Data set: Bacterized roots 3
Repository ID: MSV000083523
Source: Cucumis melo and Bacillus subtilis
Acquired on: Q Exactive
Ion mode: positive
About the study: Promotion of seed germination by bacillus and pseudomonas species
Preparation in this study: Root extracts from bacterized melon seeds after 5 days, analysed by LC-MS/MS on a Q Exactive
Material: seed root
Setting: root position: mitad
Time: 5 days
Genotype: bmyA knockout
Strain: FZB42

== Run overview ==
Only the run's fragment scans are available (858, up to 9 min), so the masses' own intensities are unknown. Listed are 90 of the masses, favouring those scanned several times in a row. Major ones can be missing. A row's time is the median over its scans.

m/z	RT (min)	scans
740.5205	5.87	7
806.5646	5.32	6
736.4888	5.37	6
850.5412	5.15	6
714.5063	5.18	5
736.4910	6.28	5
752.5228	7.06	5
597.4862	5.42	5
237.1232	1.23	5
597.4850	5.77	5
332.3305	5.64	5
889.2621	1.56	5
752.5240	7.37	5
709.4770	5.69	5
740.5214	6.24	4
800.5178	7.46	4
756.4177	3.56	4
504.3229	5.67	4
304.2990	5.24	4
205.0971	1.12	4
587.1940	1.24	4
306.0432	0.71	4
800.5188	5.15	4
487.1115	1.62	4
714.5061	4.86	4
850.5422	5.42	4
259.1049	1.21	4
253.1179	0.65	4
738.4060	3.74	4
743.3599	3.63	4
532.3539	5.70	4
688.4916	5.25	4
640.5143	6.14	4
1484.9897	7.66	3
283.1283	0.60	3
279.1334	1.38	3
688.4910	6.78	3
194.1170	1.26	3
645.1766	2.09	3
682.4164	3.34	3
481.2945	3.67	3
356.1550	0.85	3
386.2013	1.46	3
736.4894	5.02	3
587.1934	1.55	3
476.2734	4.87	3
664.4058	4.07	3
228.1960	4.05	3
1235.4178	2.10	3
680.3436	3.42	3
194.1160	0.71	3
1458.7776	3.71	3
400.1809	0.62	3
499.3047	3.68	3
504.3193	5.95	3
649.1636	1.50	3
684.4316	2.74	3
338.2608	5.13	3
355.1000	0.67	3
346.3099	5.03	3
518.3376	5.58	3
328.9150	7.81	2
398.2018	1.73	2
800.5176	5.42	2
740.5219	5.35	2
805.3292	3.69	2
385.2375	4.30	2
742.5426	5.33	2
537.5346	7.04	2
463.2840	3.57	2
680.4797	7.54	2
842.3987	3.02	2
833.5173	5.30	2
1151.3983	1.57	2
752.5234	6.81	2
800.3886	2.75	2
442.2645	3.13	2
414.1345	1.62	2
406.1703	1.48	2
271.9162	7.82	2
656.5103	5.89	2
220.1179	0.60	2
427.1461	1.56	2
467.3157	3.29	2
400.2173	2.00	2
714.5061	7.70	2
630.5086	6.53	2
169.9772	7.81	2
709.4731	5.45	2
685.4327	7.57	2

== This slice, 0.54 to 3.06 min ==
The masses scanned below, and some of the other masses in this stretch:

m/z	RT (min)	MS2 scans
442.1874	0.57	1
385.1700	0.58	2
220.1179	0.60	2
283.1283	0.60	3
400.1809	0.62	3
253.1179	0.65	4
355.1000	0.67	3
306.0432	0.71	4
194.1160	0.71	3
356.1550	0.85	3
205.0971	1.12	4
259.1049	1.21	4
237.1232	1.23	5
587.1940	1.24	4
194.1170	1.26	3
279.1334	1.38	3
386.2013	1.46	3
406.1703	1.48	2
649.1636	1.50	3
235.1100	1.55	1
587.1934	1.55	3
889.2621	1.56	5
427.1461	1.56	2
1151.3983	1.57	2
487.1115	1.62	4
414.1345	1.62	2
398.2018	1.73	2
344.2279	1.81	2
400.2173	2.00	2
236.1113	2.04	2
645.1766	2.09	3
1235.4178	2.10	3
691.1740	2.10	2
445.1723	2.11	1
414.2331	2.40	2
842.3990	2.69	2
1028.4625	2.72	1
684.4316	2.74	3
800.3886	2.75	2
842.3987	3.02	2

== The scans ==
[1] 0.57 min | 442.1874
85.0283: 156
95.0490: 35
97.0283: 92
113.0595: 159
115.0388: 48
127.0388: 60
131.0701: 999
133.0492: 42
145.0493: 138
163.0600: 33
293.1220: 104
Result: By mass alone: 131.0701 C6H11O3+, 127.0388 C6H7O3+, 113.0595 C6H9O2+, 97.0283 C5H5O2+, 85.0283 C4H5O2+. Formula candidates: C21H32NO7S+, score 0.22.

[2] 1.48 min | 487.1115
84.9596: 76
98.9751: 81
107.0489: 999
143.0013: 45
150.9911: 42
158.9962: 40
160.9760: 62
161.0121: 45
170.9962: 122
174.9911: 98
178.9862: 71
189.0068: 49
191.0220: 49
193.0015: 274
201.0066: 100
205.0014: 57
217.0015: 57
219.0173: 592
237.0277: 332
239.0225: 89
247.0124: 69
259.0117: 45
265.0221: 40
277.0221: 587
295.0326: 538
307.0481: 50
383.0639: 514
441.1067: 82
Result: By mass alone: 107.0489 C7H7O+. Formula candidates: C17H29O12P2+, score 0.22.

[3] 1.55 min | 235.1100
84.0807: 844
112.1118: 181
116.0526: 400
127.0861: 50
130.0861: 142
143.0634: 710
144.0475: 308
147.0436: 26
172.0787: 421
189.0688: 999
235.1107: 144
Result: Precursor loses C2H6O to 189.0688, C3H9NO2 to 144.0475. Ion formula probably C9H19N2O3S+. (p = 0.65)

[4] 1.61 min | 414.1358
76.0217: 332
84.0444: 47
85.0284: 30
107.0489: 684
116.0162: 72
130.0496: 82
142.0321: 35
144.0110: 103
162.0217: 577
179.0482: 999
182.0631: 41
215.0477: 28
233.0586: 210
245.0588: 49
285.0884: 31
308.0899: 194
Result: By mass alone: 130.0496 C5H8NO3+, 107.0489 C7H7O+. Formula candidates: C22H24NO5S+, score 0.28.

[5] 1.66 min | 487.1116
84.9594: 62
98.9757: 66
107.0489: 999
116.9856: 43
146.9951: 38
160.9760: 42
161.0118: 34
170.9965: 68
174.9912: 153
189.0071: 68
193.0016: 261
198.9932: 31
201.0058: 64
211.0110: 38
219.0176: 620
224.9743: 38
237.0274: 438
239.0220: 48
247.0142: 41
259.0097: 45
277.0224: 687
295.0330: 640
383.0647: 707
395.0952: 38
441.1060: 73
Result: By mass alone: 107.0489 C7H7O+. Formula candidates: C18H23N4O10S+, score 0.13.

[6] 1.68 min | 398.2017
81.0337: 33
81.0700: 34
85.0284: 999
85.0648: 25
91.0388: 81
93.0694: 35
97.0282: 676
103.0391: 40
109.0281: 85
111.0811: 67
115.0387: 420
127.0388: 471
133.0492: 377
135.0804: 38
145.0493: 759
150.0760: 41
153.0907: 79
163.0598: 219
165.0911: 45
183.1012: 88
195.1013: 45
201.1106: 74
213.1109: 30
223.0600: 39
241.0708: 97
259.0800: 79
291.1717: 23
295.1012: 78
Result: Tentatively C=C(C)CCOC1OC(COC2OCC(O)C(O)C2O)C(O)C(O)C1O or a related isomer (C16H28O10, [M+NH4]+). (p = 0.52). Class: Fatty Acyls.
Structure candidates for C16H28O10 [M+NH4]+, most likely first:
- C=C(C)CCOC1OC(COC2OCC(O)C(O)C2O)C(O)C(O)C1O: 0.08
- C=C(C)CCOC1OC(COC2OC(CO)C(O)C2O)C(O)C(O)C1O: 0.05
- CCC=CCOC1OC(COC2OCC(O)C(O)C2O)C(O)C(O)C1O: 0.05
- other: 0.82

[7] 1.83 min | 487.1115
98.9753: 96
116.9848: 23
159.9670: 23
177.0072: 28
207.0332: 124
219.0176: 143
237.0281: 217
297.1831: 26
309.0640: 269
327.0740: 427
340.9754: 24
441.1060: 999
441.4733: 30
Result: Likely metal adduct ion. (p = 0.55)

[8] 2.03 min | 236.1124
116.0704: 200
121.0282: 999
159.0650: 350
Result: Assigned ions: 159.0650 C7H11O4+, 121.0282 C7H5O2+. [M+NH4]+ of C9H14O6, probably triacetin, CC(=O)OCC(COC(C)=O)OC(C)=O. (p = 0.86).
Structure candidates for C9H14O6 [M+NH4]+, most likely first:
- triacetin, CC(=O)OCC(COC(C)=O)OC(C)=O: 0.86
- 1,1-diacetyloxypropan-2-yl acetate, CC(=O)OC(C)C(OC(C)=O)OC(C)=O: 0.03
- other: 0.11

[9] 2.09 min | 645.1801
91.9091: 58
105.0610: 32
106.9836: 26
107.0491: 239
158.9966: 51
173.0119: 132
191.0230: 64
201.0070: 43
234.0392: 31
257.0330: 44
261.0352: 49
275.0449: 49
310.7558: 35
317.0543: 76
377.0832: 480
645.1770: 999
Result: Ion formula probably C29H34NaO15+. (p = 0.60)

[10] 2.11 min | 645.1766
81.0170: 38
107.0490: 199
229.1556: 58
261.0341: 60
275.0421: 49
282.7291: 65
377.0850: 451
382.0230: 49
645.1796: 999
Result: Ion formula probably C29H34NaO15+. (p = 0.50)

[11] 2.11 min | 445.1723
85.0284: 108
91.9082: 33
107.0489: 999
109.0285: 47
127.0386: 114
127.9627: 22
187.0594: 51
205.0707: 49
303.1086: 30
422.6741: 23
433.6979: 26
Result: By mass alone: 107.0489 C7H7O+, 85.0284 C4H5O2+. Formula candidates: C21H25N4O7+, score 0.15.

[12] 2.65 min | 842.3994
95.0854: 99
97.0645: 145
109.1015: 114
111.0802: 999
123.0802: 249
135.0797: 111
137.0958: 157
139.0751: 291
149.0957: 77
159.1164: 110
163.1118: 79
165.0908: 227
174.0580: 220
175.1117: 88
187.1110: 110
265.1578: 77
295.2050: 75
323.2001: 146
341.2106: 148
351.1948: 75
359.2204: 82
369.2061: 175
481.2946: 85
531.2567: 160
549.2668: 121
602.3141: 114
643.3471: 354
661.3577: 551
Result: By mass alone: 137.0958 C9H13O+, 123.0802 C8H11O+, 111.0802 C7H11O+, 109.1015 C8H13+, 97.0645 C6H9O+.

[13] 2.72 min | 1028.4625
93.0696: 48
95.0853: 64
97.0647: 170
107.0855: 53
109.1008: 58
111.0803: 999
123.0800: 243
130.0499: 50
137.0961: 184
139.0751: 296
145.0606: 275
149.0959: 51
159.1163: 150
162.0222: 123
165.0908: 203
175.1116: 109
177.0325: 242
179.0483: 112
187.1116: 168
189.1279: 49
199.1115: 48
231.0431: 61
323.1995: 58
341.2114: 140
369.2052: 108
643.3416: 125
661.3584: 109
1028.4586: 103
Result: By mass alone: 159.1163 C12H15+, 145.0606 C5H9N2O3+, 137.0961 C9H13O+, 111.0803 C7H11O+, 97.0647 C6H9O+.

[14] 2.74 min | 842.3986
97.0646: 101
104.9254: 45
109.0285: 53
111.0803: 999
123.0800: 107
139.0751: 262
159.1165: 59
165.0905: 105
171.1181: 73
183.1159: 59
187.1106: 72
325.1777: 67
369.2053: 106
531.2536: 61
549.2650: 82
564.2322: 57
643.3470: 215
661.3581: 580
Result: By mass alone: 159.1165 C12H15+, 111.0803 C7H11O+, 109.0285 C6H5O2+, 97.0646 C6H9O+.

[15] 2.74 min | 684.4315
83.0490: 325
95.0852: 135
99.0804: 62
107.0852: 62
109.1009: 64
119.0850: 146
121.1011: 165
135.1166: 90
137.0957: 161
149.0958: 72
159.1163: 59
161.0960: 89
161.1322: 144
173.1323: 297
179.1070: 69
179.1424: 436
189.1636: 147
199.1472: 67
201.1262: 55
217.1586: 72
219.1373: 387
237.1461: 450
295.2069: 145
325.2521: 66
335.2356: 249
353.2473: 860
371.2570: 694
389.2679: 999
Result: Peaks explained: 389.2679 C24H37O4+, 371.2570 C24H35O3+, 353.2473 C24H33O2+, 219.1373 C14H19O2+, 179.1424 C12H19O+, 83.0490 C5H7O+. C36H62NO11+; most likely C36H58O11 as [M+NH4]+. No structure assigned. (p = 0.88)

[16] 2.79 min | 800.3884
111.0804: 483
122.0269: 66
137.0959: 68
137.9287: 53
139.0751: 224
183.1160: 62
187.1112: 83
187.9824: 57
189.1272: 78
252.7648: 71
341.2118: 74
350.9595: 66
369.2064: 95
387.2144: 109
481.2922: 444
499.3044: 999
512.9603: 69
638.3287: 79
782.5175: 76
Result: Ion formula probably C39H62NO14S+. (p = 0.53)

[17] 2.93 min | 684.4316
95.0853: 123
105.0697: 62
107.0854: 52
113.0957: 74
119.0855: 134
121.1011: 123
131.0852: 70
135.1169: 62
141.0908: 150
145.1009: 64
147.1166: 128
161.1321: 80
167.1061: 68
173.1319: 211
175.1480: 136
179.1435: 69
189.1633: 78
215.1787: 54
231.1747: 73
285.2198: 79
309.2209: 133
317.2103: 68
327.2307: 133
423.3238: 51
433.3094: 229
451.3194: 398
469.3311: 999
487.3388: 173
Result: C36H62NO11+; most likely C36H58O11 as [M+NH4]+. No structure assigned. Much of the strong signal is not assigned to this ion.

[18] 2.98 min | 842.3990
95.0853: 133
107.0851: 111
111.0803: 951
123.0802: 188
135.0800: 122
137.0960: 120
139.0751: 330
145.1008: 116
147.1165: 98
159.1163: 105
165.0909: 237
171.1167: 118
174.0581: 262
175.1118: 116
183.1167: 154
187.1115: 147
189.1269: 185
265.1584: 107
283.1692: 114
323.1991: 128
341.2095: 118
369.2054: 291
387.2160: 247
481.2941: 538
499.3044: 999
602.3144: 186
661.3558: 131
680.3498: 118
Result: Ion formula probably C41H64NO15S+. (p = 0.69)

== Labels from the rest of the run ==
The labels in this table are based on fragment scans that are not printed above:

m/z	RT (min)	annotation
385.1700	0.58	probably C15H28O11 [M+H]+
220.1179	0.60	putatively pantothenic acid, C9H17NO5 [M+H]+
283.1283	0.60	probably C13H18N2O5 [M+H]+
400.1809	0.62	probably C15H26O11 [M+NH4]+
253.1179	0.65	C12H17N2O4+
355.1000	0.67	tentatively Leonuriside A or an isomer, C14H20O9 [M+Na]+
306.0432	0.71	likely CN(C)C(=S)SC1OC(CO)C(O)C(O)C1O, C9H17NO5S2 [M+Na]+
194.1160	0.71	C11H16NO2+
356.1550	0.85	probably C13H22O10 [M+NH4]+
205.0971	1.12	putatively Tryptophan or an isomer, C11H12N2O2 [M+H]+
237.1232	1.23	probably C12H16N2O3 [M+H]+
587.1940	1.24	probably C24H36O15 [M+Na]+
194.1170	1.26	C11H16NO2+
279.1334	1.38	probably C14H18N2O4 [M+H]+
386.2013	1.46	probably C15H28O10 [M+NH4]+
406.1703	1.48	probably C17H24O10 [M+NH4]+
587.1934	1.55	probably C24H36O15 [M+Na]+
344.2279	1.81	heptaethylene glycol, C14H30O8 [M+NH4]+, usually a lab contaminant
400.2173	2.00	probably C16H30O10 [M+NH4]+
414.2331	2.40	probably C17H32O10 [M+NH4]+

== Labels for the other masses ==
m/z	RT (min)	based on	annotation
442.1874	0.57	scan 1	unassigned
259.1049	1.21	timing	probably [M+Na]+ of the molecule that gives 237.1232 (C12H16N2O3)
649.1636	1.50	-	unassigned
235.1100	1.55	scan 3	tentatively C9H19N2O3S+
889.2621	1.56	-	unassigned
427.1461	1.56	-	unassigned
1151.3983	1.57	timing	probably [2M+Na]+ of the molecule that gives 587.1934 (C24H36O15)
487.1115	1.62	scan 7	probably a metal adduct ion
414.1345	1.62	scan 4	unassigned
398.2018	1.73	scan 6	tentatively C=C(C)CCOC1OC(COC2OCC(O)C(O)C2O)C(O)C(O)C1O or an isomer, C16H28O10 [M+NH4]+
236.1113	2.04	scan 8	likely triacetin, C9H14O6 [M+NH4]+
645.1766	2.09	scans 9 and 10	tentatively C29H34NaO15+
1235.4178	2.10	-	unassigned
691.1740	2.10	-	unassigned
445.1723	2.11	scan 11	unassigned
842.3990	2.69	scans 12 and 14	unassigned
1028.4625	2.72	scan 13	unassigned
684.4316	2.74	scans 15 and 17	probably C36H58O11 [M+NH4]+
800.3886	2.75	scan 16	tentatively C39H62NO14S+
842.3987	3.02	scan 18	tentatively C41H64NO15S+

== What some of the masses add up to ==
- At 1.23 min, 2 masses probably come from one molecule, C12H16N2O3: 237.1232 [M+H]+ and 259.1049 [M+Na]+.
- At 1.55 min, 2 masses probably come from one molecule, C24H36O15: 587.1934 [M+Na]+ and 1151.3983 [2M+Na]+.